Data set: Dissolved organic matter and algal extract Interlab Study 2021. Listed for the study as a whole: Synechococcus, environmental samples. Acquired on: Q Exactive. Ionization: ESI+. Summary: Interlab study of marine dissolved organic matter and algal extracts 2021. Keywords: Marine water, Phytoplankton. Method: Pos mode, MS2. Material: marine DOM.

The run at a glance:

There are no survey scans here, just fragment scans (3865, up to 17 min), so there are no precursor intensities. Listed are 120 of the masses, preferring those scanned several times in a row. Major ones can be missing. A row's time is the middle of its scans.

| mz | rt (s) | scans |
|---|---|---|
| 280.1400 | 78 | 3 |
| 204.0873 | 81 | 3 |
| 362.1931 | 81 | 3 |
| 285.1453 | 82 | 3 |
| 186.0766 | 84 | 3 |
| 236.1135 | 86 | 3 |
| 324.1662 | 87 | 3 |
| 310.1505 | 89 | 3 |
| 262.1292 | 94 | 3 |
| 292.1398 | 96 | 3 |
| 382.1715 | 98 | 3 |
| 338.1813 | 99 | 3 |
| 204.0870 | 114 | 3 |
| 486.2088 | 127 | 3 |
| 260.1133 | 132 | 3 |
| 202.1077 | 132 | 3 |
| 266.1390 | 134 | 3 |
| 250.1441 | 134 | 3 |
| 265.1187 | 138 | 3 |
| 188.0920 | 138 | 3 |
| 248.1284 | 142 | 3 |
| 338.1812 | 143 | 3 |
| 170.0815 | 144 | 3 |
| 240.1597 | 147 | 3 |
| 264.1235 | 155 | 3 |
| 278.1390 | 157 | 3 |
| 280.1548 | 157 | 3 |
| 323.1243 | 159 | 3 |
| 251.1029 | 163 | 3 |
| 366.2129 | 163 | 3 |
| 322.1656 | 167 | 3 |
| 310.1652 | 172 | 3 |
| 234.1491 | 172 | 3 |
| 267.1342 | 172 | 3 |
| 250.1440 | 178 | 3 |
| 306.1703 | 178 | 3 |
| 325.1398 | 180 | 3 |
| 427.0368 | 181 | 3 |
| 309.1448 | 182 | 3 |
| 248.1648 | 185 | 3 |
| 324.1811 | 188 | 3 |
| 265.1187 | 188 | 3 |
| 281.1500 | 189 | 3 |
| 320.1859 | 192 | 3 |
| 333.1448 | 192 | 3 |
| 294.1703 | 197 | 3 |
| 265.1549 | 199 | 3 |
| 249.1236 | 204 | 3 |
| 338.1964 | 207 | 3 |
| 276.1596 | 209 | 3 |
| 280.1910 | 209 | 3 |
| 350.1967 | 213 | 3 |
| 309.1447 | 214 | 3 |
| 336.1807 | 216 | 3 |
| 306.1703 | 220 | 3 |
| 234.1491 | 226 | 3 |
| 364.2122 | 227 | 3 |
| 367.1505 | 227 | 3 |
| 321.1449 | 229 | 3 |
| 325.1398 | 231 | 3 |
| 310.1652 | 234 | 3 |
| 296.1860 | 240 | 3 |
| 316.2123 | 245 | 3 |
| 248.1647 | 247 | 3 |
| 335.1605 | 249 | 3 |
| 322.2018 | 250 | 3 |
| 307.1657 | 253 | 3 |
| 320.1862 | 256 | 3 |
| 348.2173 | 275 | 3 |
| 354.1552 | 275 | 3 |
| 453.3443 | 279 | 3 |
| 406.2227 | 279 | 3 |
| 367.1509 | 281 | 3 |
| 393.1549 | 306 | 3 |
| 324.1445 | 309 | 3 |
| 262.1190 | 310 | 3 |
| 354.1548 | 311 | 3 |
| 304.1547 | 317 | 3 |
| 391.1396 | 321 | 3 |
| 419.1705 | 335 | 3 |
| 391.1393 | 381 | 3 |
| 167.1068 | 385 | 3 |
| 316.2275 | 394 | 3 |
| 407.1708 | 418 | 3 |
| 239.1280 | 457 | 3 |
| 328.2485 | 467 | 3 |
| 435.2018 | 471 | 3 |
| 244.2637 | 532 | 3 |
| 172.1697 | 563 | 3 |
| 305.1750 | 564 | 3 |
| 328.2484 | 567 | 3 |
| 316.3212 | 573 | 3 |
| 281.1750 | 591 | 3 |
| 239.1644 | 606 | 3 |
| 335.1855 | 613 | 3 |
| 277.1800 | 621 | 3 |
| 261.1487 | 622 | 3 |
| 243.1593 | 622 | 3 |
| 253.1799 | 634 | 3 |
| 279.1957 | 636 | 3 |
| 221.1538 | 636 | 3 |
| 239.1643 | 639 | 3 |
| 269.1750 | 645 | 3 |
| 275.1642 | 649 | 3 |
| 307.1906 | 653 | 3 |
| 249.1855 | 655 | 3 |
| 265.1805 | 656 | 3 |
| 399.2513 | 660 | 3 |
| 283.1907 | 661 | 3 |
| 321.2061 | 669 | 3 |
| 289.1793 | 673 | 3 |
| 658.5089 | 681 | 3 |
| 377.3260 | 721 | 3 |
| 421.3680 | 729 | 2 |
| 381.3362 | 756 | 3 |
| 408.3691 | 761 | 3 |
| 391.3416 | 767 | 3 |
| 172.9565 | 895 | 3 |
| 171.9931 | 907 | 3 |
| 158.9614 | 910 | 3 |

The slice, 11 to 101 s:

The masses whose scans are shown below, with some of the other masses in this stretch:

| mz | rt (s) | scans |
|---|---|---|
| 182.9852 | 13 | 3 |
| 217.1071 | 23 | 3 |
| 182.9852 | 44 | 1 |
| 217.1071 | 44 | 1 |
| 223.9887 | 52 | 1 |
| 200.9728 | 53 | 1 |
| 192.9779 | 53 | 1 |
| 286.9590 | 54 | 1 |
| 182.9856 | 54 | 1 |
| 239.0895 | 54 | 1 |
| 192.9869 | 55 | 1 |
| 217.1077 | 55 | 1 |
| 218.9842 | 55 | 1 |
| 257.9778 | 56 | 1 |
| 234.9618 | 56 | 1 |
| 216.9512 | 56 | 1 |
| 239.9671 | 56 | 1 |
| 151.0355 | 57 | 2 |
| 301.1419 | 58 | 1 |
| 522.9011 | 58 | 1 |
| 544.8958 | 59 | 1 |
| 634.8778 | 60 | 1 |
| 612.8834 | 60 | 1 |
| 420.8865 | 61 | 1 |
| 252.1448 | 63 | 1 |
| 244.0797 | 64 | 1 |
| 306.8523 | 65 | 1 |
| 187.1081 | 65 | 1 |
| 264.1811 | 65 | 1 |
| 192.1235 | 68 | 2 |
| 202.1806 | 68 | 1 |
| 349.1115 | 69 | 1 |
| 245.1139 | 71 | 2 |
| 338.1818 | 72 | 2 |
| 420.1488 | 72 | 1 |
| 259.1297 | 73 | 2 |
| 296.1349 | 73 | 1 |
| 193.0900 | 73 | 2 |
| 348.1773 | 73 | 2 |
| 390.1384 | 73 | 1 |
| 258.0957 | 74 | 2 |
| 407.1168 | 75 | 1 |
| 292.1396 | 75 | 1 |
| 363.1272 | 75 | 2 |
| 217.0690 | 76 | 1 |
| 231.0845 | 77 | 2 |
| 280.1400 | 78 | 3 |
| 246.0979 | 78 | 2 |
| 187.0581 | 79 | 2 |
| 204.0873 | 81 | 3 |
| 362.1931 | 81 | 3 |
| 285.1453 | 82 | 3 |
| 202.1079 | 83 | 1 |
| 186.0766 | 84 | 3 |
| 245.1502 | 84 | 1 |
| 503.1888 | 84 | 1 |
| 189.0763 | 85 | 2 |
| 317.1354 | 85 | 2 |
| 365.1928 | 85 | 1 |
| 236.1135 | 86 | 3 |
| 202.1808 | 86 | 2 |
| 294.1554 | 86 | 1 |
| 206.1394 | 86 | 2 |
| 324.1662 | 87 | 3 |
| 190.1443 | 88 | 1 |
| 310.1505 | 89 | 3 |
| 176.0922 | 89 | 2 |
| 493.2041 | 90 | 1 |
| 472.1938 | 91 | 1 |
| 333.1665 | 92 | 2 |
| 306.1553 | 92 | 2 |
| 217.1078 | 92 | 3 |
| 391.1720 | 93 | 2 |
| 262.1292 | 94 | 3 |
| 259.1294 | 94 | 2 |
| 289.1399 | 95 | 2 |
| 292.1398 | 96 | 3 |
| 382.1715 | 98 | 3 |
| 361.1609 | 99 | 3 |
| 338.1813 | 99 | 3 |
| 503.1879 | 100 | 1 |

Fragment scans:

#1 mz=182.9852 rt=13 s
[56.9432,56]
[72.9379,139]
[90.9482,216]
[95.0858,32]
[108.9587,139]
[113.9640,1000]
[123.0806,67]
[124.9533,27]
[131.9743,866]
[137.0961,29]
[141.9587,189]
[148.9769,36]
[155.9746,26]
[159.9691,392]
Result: Likely inorganic or metal-containing ion. Estimated probability 0.80.

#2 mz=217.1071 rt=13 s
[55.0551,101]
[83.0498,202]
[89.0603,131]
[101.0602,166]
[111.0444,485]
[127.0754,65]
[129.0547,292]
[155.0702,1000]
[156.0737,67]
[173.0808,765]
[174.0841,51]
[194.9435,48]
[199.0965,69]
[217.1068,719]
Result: [M+H]+ of C10H16O5; a weak lead is Lactone G (AA-DEG), O=C1CCCCC(=O)OCCOCCO1 or something close to it. Estimated probability 0.63.
Candidates for C10H16O5 [M+H]+, with the chance of each: Lactone G (AA-DEG), O=C1CCCCC(=O)OCCOCCO1: 36% | other: 64%
Peak assignments: 217.1068 C10H17O5+ (precursor) | 199.0965 C10H15O4+ (H2O lost) | 173.0808 C8H13O4+ (C2H4O lost) | 155.0702 C8H11O3+ (C2H6O2 lost) | 129.0547 C6H9O3+ (C4H8O2 lost) | 127.0754 C7H11O2+ (C3H6O3 lost) | 111.0444 C6H7O2+ | 101.0602 C5H9O2+ | 89.0603 C4H9O2+ | 83.0498 C5H7O+ | 55.0551 C4H7+

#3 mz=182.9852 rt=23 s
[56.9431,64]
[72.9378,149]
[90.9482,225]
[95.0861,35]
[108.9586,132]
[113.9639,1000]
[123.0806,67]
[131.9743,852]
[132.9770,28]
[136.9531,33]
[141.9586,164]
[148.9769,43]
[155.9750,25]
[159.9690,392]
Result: Likely inorganic or metal-containing ion. Estimated probability 0.80.

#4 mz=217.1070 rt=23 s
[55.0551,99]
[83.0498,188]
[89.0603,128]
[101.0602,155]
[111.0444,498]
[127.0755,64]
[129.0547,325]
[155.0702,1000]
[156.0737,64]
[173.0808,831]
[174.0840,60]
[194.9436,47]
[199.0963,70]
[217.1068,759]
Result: [M+H]+ of C10H16O5; a weak lead is Lactone G (AA-DEG), O=C1CCCCC(=O)OCCOCCO1 or something close to it. Estimated probability 0.63.
Candidates for C10H16O5 [M+H]+, with the chance of each: Lactone G (AA-DEG), O=C1CCCCC(=O)OCCOCCO1: 36% | other: 64%
Peak assignments: 217.1068 C10H17O5+ (precursor) | 199.0963 C10H15O4+ (H2O lost) | 173.0808 C8H13O4+ (C2H4O lost) | 155.0702 C8H11O3+ (C2H6O2 lost) | 129.0547 C6H9O3+ (C4H8O2 lost) | 127.0755 C7H11O2+ (C3H6O3 lost) | 111.0444 C6H7O2+ | 101.0602 C5H9O2+ | 89.0603 C4H9O2+ | 83.0498 C5H7O+ | 55.0551 C4H7+

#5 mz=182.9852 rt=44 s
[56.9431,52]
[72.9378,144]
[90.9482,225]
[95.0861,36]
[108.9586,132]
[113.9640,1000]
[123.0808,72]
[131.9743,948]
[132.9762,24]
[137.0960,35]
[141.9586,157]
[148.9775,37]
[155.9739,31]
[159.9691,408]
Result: Likely inorganic or metal-containing ion. Estimated probability 0.80.

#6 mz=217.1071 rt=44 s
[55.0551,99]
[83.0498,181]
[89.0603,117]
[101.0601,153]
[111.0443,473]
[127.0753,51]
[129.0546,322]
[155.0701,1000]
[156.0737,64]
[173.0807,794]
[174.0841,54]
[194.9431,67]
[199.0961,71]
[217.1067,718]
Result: [M+H]+ of C10H16O5; a weak lead is Lactone G (AA-DEG), O=C1CCCCC(=O)OCCOCCO1 or something close to it. Estimated probability 0.63.
Candidates for C10H16O5 [M+H]+, with the chance of each: Lactone G (AA-DEG), O=C1CCCCC(=O)OCCOCCO1: 36% | other: 64%
Peak assignments: 217.1067 C10H17O5+ (precursor) | 199.0961 C10H15O4+ (H2O lost) | 173.0807 C8H13O4+ (C2H4O lost) | 155.0701 C8H11O3+ (C2H6O2 lost) | 129.0546 C6H9O3+ (C4H8O2 lost) | 127.0753 C7H11O2+ (C3H6O3 lost) | 111.0443 C6H7O2+ | 101.0601 C5H9O2+ | 89.0603 C4H9O2+ | 83.0498 C5H7O+ | 55.0551 C4H7+

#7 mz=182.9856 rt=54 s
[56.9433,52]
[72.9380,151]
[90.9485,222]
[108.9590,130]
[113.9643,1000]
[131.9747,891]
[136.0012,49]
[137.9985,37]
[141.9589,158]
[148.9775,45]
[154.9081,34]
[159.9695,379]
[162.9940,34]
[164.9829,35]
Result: Likely inorganic or metal-containing ion. Estimated probability 0.80.

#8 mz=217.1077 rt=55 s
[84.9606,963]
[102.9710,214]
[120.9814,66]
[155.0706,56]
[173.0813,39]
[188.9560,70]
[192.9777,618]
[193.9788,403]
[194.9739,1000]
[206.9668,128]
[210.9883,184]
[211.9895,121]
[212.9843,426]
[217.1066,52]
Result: Composition C10H17O5+; not identified further. A better scan would help confirm this. Much of the strong signal is not assigned to this ion.

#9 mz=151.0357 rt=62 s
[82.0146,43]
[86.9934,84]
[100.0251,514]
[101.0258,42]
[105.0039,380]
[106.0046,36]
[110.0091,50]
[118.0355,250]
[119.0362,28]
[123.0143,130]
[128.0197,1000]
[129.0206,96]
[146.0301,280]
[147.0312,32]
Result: Likely magnesium adduct ion: MgC5H7N2O2+. Estimated probability 0.79.

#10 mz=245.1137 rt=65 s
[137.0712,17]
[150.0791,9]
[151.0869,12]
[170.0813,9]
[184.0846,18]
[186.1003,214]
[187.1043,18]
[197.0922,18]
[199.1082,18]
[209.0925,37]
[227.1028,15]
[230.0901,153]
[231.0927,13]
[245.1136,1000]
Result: Likely Palythine, COC1=C(NCC(=O)O)CC(O)(CO)CC1=N (C10H16N2O5, [M+H]+). Estimated probability 0.79. Likely class: Carboxylic acids and derivatives.
Candidates for C10H16N2O5 [M+H]+, with the chance of each: Palythine, COC1=C(NCC(=O)O)CC(O)(CO)CC1=N: 79% | other: 21%
Peak assignments: 245.1136 C10H17N2O5+ (precursor) | 230.0901 C9H14N2O5+• | 227.1028 C10H15N2O4+ (H2O lost) | 209.0925 C10H13N2O3+ (2 H2O lost) | 199.1082 C9H15N2O3+ (CH2O2 lost) | 197.0922 C9H13N2O3+ (CH4O2 lost) | 170.0813 C8H12NO3+ (*C1=C(OC)C(=N)CC(O)(CO)C1) | 151.0869 C8H11N2O+ (C2H6O4 lost) | 137.0712 C7H9N2O+

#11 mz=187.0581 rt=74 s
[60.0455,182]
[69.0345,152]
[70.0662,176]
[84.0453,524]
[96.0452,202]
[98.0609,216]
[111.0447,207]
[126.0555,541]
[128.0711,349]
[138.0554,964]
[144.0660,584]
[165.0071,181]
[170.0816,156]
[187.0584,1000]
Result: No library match. No formula scored well. Small ions: 96.0452 C5H6NO+, 84.0453 C4H6NO+.

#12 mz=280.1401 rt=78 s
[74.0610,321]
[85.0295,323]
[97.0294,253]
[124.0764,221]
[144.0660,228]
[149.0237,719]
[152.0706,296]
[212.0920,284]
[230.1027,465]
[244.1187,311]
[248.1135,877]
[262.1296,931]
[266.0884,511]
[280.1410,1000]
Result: Ion C11H22NO7+, likely [M+H]+ of C11H21NO7; structure open. Estimated probability 0.84.
Peak assignments: 280.1410 C11H22NO7+ (precursor) | 262.1296 C11H20NO6+ (H2O lost) | 248.1135 C10H18NO6+ (CH4O lost) | 244.1187 C11H18NO5+ (2 H2O lost) | 230.1027 C10H16NO5+ | 212.0920 C10H14NO4+ | 152.0706 C8H10NO2+ | 149.0237 C8H5O3+ | 144.0660 C6H10NO3+ | 124.0764 C7H10NO+ | 97.0294 C5H5O2+ | 85.0295 C4H5O2+ | 74.0610 C3H8NO+

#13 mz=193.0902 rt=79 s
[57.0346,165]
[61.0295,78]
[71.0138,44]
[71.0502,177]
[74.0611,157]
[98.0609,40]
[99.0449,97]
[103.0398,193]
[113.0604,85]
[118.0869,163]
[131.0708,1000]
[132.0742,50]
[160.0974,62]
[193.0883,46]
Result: Ion C8H17O3S+, likely [M]+ of C8H17O3S; structure open. Estimated probability 0.82.
Peak assignments: 193.0883 C8H17O3S+ (precursor) | 131.0708 C6H11O3+ (C2H6S lost) | 113.0604 C6H9O2+ | 103.0398 C4H7O3+ (C4H10S lost) | 99.0449 C5H7O2+ | 71.0502 C4H7O+ | 71.0138 C3H3O2+ | 61.0295 C2H5O2+ | 57.0346 C3H5O+

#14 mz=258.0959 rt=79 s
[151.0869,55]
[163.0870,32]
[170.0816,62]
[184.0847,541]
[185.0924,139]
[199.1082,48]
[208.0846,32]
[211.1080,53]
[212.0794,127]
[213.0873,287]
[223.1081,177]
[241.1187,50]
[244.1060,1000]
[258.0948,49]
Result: Best ion formula, uncertain: C9H17NNaO6+. This ion alone may not settle the call. Much of the strong signal is not assigned to this ion.

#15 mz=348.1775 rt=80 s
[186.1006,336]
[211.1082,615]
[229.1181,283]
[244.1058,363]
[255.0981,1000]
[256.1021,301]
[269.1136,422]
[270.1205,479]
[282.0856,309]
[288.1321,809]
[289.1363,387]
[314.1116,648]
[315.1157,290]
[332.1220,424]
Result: Ion C14H26N3O7+, likely [M+NH4]+ of C14H22N2O7; structure open. Estimated probability 0.75.
Peak assignments: 288.1321 C12H20N2O6+• | 270.1205 C12H18N2O5+• | 269.1136 C12H17N2O5+ | 255.0981 C11H15N2O5+ | 244.1058 C10H16N2O5+• | 229.1181 C10H17N2O4+ | 211.1082 C10H15N2O3+

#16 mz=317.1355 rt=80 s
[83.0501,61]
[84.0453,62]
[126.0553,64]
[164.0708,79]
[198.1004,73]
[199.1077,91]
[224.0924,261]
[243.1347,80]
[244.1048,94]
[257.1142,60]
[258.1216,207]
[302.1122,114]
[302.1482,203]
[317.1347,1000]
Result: Ion C13H21N2O7+, likely [M+H]+ of C13H20N2O7; structure open. Estimated probability 0.83.
Peak assignments: 317.1347 C13H21N2O7+ (precursor) | 302.1122 C12H18N2O7+• | 258.1216 C11H18N2O5+• | 257.1142 C11H17N2O5+ (C2H4O2 lost) | 243.1347 C11H19N2O4+ (C2H2O3 lost) | 224.0924 C11H14NO4+ (C2H7NO3 lost) | 199.1077 C9H15N2O3+ | 198.1004 C9H14N2O3+• | 164.0708 C9H10NO2+ | 126.0553 C6H8NO2+ | 84.0453 C4H6NO+ | 83.0501 C5H7O+

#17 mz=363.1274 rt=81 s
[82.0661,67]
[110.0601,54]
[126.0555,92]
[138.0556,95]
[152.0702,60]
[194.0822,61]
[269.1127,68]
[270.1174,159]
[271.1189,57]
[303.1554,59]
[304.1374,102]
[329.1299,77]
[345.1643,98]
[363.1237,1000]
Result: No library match. No formula scored well. Small ions: 138.0556 C7H8NO2+, 126.0555 C6H8NO2+, 82.0661 C5H8N+.

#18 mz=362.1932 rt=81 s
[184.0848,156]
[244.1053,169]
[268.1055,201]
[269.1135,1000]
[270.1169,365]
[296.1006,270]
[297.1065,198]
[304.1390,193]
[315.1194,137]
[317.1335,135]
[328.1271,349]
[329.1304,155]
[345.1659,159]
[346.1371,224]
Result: Likely calcium adduct ion: CaC15H34N2O3S+. Estimated probability 0.67.

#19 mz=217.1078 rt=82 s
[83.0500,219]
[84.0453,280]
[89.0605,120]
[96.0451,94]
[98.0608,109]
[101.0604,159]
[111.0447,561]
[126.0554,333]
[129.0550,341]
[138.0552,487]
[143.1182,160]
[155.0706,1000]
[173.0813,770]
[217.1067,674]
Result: Best ion formula, uncertain: C10H17O5+. Estimated probability 0.63.
Peak assignments: 217.1067 C10H17O5+ (precursor) | 173.0813 C8H13O4+ (C2H4O lost) | 155.0706 C8H11O3+ (C2H6O2 lost) | 129.0550 C6H9O3+ (C4H8O2 lost) | 111.0447 C6H7O2+ | 101.0604 C5H9O2+ | 89.0605 C4H9O2+ | 83.0500 C5H7O+

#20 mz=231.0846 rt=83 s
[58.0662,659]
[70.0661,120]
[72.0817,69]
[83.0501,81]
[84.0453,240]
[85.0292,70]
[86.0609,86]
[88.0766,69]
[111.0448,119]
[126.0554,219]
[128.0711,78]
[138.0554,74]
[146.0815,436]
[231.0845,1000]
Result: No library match. No formula scored well. Small ions: 88.0766 C4H10NO+, 86.0609 C4H8NO+, 84.0453 C4H6NO+, 72.0817 C4H10N+, 70.0661 C4H8N+, 58.0662 C3H8N+.

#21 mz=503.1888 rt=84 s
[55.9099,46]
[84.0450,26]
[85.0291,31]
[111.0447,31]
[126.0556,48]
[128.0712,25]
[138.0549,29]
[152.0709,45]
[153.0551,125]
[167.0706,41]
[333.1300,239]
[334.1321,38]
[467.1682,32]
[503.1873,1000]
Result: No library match. Candidate ion formulas, none certain: C21H31N2O12+ 0.31. Losses from the precursor: 2 H2O to 467.1682. Small ions: 126.0556 C6H8NO2+, 111.0447 C6H7O2+, 85.0291 C4H5O2+, 84.0450 C4H6NO+.

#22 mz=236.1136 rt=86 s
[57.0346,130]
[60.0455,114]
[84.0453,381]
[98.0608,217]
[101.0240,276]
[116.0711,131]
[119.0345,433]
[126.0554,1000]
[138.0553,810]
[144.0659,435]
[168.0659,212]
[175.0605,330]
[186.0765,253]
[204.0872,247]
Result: [M+H]+ of C9H17NO6; a weak lead is Methyl 2-acetamido-2-deoxy-glucopyranoside, COC1OC(CO)C(O)C(O)C1NC(C)=O or something close to it. Estimated probability 0.55. Likely class: Organooxygen compounds.
Peak assignments: 204.0872 C8H14NO5+ (CH4O lost) | 186.0765 C8H12NO4+ | 175.0605 C7H11O5+ (C2H7NO lost) | 168.0659 C8H10NO3+ | 144.0659 C6H10NO3+ (C3H8O3 lost) | 138.0553 C7H8NO2+ | 126.0554 C6H8NO2+ | 119.0345 C4H7O4+ | 116.0711 C5H10NO2+ | 101.0240 C4H5O3+ | 98.0608 C5H8NO+ | 84.0453 C4H6NO+ | 60.0455 C2H6NO+ | 57.0346 C3H5O+

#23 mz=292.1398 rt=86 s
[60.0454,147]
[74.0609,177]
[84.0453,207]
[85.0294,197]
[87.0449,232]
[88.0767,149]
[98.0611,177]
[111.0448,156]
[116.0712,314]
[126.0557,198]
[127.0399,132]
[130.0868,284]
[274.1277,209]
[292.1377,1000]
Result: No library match. Candidate ion formulas, none certain: C12H22NO7+ 0.86. If right, neutral C12H21NO7, [M+H]+. If C12H22NO7+: assigned product ions: 130.0868 C6H12NO2+, 127.0399 C6H7O3+, 126.0557 C6H8NO2+, 116.0712 C5H10NO2+, 111.0448 C6H7O2+, 98.0611 C5H8NO+, 88.0767 C4H10NO+, 87.0449 C4H7O2+, 85.0294 C4H5O2+, 84.0453 C4H6NO+, 74.0609 C3H8NO+, 60.0454 C2H6NO+. Losses from the precursor: C6H10O5 to 130.0868.

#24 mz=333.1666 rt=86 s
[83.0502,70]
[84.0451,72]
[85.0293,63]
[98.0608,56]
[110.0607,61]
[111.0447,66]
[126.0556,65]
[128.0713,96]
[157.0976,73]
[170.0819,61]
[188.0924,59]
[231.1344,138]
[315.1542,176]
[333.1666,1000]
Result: Ion C14H25N2O7+, likely [M+H]+ of C14H24N2O7; structure open. Estimated probability 0.78.
Peak assignments: 333.1666 C14H25N2O7+ (precursor) | 231.1344 C10H19N2O4+ | 188.0924 C8H14NO4+ | 170.0819 C8H12NO3+ | 157.0976 C7H13N2O2+ | 128.0713 C6H10NO2+ | 126.0556 C6H8NO2+ | 111.0447 C6H7O2+ | 110.0607 C6H8NO+ | 98.0608 C5H8NO+ | 85.0293 C4H5O2+ | 84.0451 C4H6NO+ | 83.0502 C5H7O+

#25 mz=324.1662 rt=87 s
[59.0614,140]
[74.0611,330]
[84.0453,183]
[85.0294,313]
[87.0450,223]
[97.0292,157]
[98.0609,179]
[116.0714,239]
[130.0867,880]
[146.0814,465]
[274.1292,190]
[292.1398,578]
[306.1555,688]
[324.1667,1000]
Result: Ion C13H26NO8+, likely [M+H]+ of C13H25NO8; structure open. Estimated probability 0.93. Likely class: Organooxygen compounds.
Peak assignments: 324.1667 C13H26NO8+ (precursor) | 306.1555 C13H24NO7+ (H2O lost) | 292.1398 C12H22NO7+ (CH4O lost) | 274.1292 C12H20NO6+ | 146.0814 C6H12NO3+ | 130.0867 C6H12NO2+ | 116.0714 C5H10NO2+ | 98.0609 C5H8NO+ | 97.0292 C5H5O2+ | 87.0450 C4H7O2+ | 85.0294 C4H5O2+ | 84.0453 C4H6NO+ | 74.0611 C3H8NO+

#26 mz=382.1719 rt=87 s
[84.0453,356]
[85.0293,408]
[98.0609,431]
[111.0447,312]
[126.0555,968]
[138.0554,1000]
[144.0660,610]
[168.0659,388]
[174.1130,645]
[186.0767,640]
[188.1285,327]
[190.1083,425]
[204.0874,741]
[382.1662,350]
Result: [M+H]+ of C15H27NO10; a weak lead is alpha-Fucp-(1->3)-GlcpNAcOMe, COC1OC(CO)C(O)C(OC2OC(C)C(O)C(O)C2O)C1NC(C)=O or something close to it. Estimated probability 0.50. Likely class: Organooxygen compounds.
Peak assignments: 204.0874 C8H14NO5+ | 190.1083 C8H16NO4+ | 188.1285 C9H18NO3+ | 186.0767 C8H12NO4+ | 174.1130 C8H16NO3+ | 168.0659 C8H10NO3+ | 144.0660 C6H10NO3+ | 138.0554 C7H8NO2+ | 126.0555 C6H8NO2+ | 111.0447 C6H7O2+ | 98.0609 C5H8NO+ | 85.0293 C4H5O2+ | 84.0453 C4H6NO+

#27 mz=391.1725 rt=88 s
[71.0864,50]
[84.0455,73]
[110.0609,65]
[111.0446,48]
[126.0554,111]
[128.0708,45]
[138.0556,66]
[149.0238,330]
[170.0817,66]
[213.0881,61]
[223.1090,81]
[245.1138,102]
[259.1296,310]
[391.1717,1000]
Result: Ion C16H27N2O9+, likely [M+H]+ of C16H26N2O9; structure open. Estimated probability 0.80.
Peak assignments: 391.1717 C16H27N2O9+ (precursor) | 259.1296 C11H19N2O5+ | 245.1138 C10H17N2O5+ | 223.1090 C11H15N2O3+ | 213.0881 C9H13N2O4+ | 170.0817 C8H12NO3+ | 149.0238 C8H5O3+ | 138.0556 C7H8NO2+ | 128.0708 C6H10NO2+ | 126.0554 C6H8NO2+ | 111.0446 C6H7O2+ | 110.0609 C6H8NO+ | 84.0455 C4H6NO+ | 71.0864 C5H11+

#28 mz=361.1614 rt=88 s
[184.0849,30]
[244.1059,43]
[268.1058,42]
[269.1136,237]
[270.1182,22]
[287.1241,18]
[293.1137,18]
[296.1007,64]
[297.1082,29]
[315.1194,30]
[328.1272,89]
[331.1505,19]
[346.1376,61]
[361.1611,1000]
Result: Ion C15H25N2O8+, likely [M+H]+ of C15H24N2O8; structure open. Estimated probability 0.97. Likely class: Carboxylic acids and derivatives.
Peak assignments: 361.1611 C15H25N2O8+ (precursor) | 346.1376 C14H22N2O8+• | 331.1505 C14H23N2O7+ (CH2O lost) | 328.1272 C14H20N2O7+• | 315.1194 C13H19N2O7+ (C2H6O lost) | 297.1082 C13H17N2O6+ | 296.1007 C13H16N2O6+• | 293.1137 C14H17N2O5+ | 287.1241 C12H19N2O6+ (C3H6O2 lost) | 269.1136 C12H17N2O5+ (C3H8O3 lost) | 268.1058 C12H16N2O5+• | 244.1059 C10H16N2O5+• | 184.0849 C8H12N2O3+•

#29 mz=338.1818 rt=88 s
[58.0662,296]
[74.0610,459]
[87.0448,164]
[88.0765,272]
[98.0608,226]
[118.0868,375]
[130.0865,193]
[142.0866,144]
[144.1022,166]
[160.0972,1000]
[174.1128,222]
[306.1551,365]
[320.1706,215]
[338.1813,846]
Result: Composition C14H28NO8+; not identified further. Estimated probability 1.00. Likely class: Organooxygen compounds.
Peak assignments: 338.1813 C14H28NO8+ (precursor) | 320.1706 C14H26NO7+ (H2O lost) | 306.1551 C13H24NO7+ (CH4O lost) | 174.1128 C8H16NO3+ | 160.0972 C7H14NO3+ | 144.1022 C7H14NO2+ | 142.0866 C7H12NO2+ | 130.0865 C6H12NO2+ | 118.0868 C5H12NO2+ | 98.0608 C5H8NO+ | 88.0765 C4H10NO+ | 87.0448 C4H7O2+ | 74.0610 C3H8NO+ | 58.0662 C3H8N+

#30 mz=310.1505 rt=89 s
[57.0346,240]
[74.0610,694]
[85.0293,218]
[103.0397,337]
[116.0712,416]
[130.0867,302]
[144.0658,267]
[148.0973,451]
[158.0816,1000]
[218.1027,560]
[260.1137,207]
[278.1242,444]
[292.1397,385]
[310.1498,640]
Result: Composition C12H24NO8+; not identified further. Estimated probability 0.97.
Peak assignments: 310.1498 C12H24NO8+ (precursor) | 292.1397 C12H22NO7+ (H2O lost) | 278.1242 C11H20NO7+ (CH4O lost) | 260.1137 C11H18NO6+ | 218.1027 C9H16NO5+ (C3H8O3 lost) | 158.0816 C7H12NO3+ | 148.0973 C6H14NO3+ | 144.0658 C6H10NO3+ | 130.0867 C6H12NO2+ | 116.0712 C5H10NO2+ | 103.0397 C4H7O3+ | 85.0293 C4H5O2+ | 74.0610 C3H8NO+ | 57.0346 C3H5O+

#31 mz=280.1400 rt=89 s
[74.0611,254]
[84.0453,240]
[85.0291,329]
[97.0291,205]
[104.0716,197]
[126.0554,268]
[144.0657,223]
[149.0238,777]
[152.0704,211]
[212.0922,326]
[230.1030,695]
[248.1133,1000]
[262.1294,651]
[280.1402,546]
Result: Ion C11H22NO7+, likely [M+H]+ of C11H21NO7; structure open. Estimated probability 0.98.
Peak assignments: 280.1402 C11H22NO7+ (precursor) | 262.1294 C11H20NO6+ (H2O lost) | 248.1133 C10H18NO6+ (CH4O lost) | 230.1030 C10H16NO5+ | 212.0922 C10H14NO4+ | 152.0704 C8H10NO2+ | 149.0238 C8H5O3+ | 144.0657 C6H10NO3+ | 126.0554 C6H8NO2+ | 104.0716 C4H10NO2+ | 97.0291 C5H5O2+ | 85.0291 C4H5O2+ | 84.0453 C4H6NO+ | 74.0611 C3H8NO+

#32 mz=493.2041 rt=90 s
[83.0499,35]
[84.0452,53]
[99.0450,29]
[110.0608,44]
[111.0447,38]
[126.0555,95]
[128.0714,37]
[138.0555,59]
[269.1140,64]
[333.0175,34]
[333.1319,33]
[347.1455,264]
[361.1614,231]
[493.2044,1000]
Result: Elutes with scan 22, and the two masses fit one molecule, C9H17NO6, as [M+H]+ there and [2M+Na]+ here. Without that clue: Ion C20H33N2O12+, likely [M+H]+ of C20H32N2O12; structure open. Estimated probability 0.86.
Peak assignments: 493.2044 C20H33N2O12+ (precursor) | 361.1614 C15H25N2O8+ | 347.1455 C14H23N2O8+ | 333.1319 C13H21N2O8+ | 269.1140 C12H17N2O5+ | 138.0555 C7H8NO2+ | 128.0714 C6H10NO2+ | 126.0555 C6H8NO2+ | 111.0447 C6H7O2+ | 110.0608 C6H8NO+ | 99.0450 C5H7O2+ | 84.0452 C4H6NO+ | 83.0499 C5H7O+

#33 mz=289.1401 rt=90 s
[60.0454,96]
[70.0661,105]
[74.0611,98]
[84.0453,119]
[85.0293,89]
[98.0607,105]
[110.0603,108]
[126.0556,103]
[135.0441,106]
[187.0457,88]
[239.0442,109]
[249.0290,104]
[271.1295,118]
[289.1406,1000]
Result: Best ion formula, uncertain: C12H21N2O6+. Estimated probability 0.52.
Peak assignments: 289.1406 C12H21N2O6+ (precursor) | 271.1295 C12H19N2O5+ (H2O lost) | 135.0441 C8H7O2+ | 126.0556 C6H8NO2+ | 110.0603 C6H8NO+ | 98.0607 C5H8NO+ | 85.0293 C4H5O2+ | 84.0453 C4H6NO+ | 74.0611 C3H8NO+ | 70.0661 C4H8N+ | 60.0454 C2H6NO+

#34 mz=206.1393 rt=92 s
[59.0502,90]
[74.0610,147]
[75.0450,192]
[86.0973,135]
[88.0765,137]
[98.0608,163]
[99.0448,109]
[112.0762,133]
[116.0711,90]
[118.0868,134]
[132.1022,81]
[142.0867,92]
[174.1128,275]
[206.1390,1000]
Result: Composition C9H20NO4+; not identified further. A better scan would help confirm this. Estimated probability 0.98.
Peak assignments: 206.1390 C9H20NO4+ (precursor) | 174.1128 C8H16NO3+ (CH4O lost) | 142.0867 C7H12NO2+ | 132.1022 C6H14NO2+ (C3H6O2 lost) | 118.0868 C5H12NO2+ (C4H8O2 lost) | 116.0711 C5H10NO2+ (C4H10O2 lost) | 112.0762 C6H10NO+ | 99.0448 C5H7O2+ | 98.0608 C5H8NO+ | 88.0765 C4H10NO+ | 86.0973 C5H12N+ | 75.0450 C3H7O2+ | 74.0610 C3H8NO+ | 59.0502 C3H7O+

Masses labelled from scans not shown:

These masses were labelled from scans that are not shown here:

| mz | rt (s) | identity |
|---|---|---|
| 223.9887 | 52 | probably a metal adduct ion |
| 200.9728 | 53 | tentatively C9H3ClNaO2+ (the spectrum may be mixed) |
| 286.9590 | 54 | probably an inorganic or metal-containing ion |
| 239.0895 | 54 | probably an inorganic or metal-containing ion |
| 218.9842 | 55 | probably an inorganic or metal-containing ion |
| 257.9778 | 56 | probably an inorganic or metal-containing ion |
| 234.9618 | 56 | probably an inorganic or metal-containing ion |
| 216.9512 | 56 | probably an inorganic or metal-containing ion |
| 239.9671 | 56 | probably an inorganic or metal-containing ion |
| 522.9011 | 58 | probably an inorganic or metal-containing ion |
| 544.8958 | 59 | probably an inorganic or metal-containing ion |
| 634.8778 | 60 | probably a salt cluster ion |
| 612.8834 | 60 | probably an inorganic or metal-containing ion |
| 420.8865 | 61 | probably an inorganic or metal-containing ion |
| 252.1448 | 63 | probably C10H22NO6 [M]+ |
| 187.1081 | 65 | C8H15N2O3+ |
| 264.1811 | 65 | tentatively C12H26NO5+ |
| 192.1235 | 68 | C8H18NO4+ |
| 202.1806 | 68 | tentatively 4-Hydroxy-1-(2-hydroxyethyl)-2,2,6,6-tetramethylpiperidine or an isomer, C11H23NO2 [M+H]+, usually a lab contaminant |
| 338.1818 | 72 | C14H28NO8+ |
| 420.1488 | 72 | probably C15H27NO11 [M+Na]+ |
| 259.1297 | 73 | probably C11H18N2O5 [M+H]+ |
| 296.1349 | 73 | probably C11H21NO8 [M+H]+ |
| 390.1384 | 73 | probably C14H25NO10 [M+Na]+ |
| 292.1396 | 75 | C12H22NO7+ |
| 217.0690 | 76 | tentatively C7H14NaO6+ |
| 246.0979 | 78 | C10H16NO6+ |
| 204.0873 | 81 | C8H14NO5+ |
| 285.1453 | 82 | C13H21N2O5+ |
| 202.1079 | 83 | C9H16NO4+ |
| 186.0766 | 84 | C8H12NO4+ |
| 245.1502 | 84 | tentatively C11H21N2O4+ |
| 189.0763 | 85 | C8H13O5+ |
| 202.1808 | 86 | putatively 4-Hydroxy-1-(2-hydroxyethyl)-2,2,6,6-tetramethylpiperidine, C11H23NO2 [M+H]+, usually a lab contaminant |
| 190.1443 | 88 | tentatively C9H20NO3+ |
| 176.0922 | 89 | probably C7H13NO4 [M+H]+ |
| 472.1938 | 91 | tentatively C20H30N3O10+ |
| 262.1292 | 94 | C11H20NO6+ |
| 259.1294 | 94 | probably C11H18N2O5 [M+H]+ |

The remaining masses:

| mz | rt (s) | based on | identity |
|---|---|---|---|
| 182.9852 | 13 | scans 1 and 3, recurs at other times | probably an inorganic or metal-containing ion (perhaps background, or a peak's tail) |
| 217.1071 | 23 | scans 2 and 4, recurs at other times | tentatively Lactone G (AA-DEG) or an isomer, C10H16O5 [M+H]+, usually a lab contaminant (perhaps background, or a peak's tail) |
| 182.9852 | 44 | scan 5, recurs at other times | probably an inorganic or metal-containing ion (perhaps background, or a peak's tail) |
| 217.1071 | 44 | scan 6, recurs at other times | tentatively Lactone G (AA-DEG) or an isomer, C10H16O5 [M+H]+, usually a lab contaminant (perhaps background, or a peak's tail) |
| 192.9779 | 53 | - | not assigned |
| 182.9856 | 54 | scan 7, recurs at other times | probably an inorganic or metal-containing ion (perhaps background, or a peak's tail) |
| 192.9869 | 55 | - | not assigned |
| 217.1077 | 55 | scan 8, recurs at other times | probably C10H17O5+ (the spectrum may be mixed) (perhaps background, or a peak's tail) |
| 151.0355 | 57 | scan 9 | probably a magnesium adduct ion |
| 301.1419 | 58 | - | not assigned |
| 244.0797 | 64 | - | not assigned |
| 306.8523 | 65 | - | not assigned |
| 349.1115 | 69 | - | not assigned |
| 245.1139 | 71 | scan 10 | likely Palythine, C10H16N2O5 [M+H]+ |
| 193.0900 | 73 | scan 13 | probably C8H17O3S [M]+ |
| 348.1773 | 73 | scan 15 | probably C14H22N2O7 [M+NH4]+ |
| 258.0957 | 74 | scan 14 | tentatively C9H17NNaO6+ (the spectrum may be mixed) |
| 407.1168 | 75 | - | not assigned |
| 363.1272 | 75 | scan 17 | not assigned |
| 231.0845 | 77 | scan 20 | not assigned |
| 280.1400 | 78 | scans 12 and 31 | probably C11H21NO7 [M+H]+ |
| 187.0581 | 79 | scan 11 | not assigned |
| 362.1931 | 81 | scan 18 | probably a calcium adduct ion |
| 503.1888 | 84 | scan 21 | not assigned |
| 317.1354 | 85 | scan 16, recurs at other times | probably C13H20N2O7 [M+H]+ (perhaps background, or a peak's tail) |
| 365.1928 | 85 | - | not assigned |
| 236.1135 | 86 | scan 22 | tentatively Methyl 2-acetamido-2-deoxy-glucopyranoside or an isomer, C9H17NO6 [M+H]+ |
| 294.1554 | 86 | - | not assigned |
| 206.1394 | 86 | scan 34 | probably C9H20NO4+ |
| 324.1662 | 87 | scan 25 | probably C13H25NO8 [M+H]+ |
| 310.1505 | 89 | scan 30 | C12H24NO8+ |
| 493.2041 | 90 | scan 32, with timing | probably C20H32N2O12 [M+H]+, though it may just be [2M+Na]+ of the molecule that gives 236.1135 (tentatively Methyl 2-acetamido-2-deoxy-glucopyranoside or an isomer) |
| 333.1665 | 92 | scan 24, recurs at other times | probably C14H24N2O7 [M+H]+ (perhaps background, or a peak's tail) |
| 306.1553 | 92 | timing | probably [M+H-H2O]+ of the molecule that gives 324.1662 (C13H25NO8) |
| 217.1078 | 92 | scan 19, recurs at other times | tentatively C10H17O5+ (perhaps background, or a peak's tail) |
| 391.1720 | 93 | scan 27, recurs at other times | probably C16H26N2O9 [M+H]+ (perhaps background, or a peak's tail) |
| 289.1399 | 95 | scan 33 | tentatively C12H21N2O6+ |
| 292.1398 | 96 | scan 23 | not assigned |
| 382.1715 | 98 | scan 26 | tentatively alpha-Fucp-(1->3)-GlcpNAcOMe or an isomer, C15H27NO10 [M+H]+ |
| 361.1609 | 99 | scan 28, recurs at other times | probably C15H24N2O8 [M+H]+ (perhaps background, or a peak's tail) |
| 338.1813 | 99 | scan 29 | C14H28NO8+ |
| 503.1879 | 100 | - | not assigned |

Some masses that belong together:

- At 87 s, 2 masses probably come from one molecule, C13H25NO8: 324.1662 [M+H]+ and 306.1553 [M+H-H2O]+.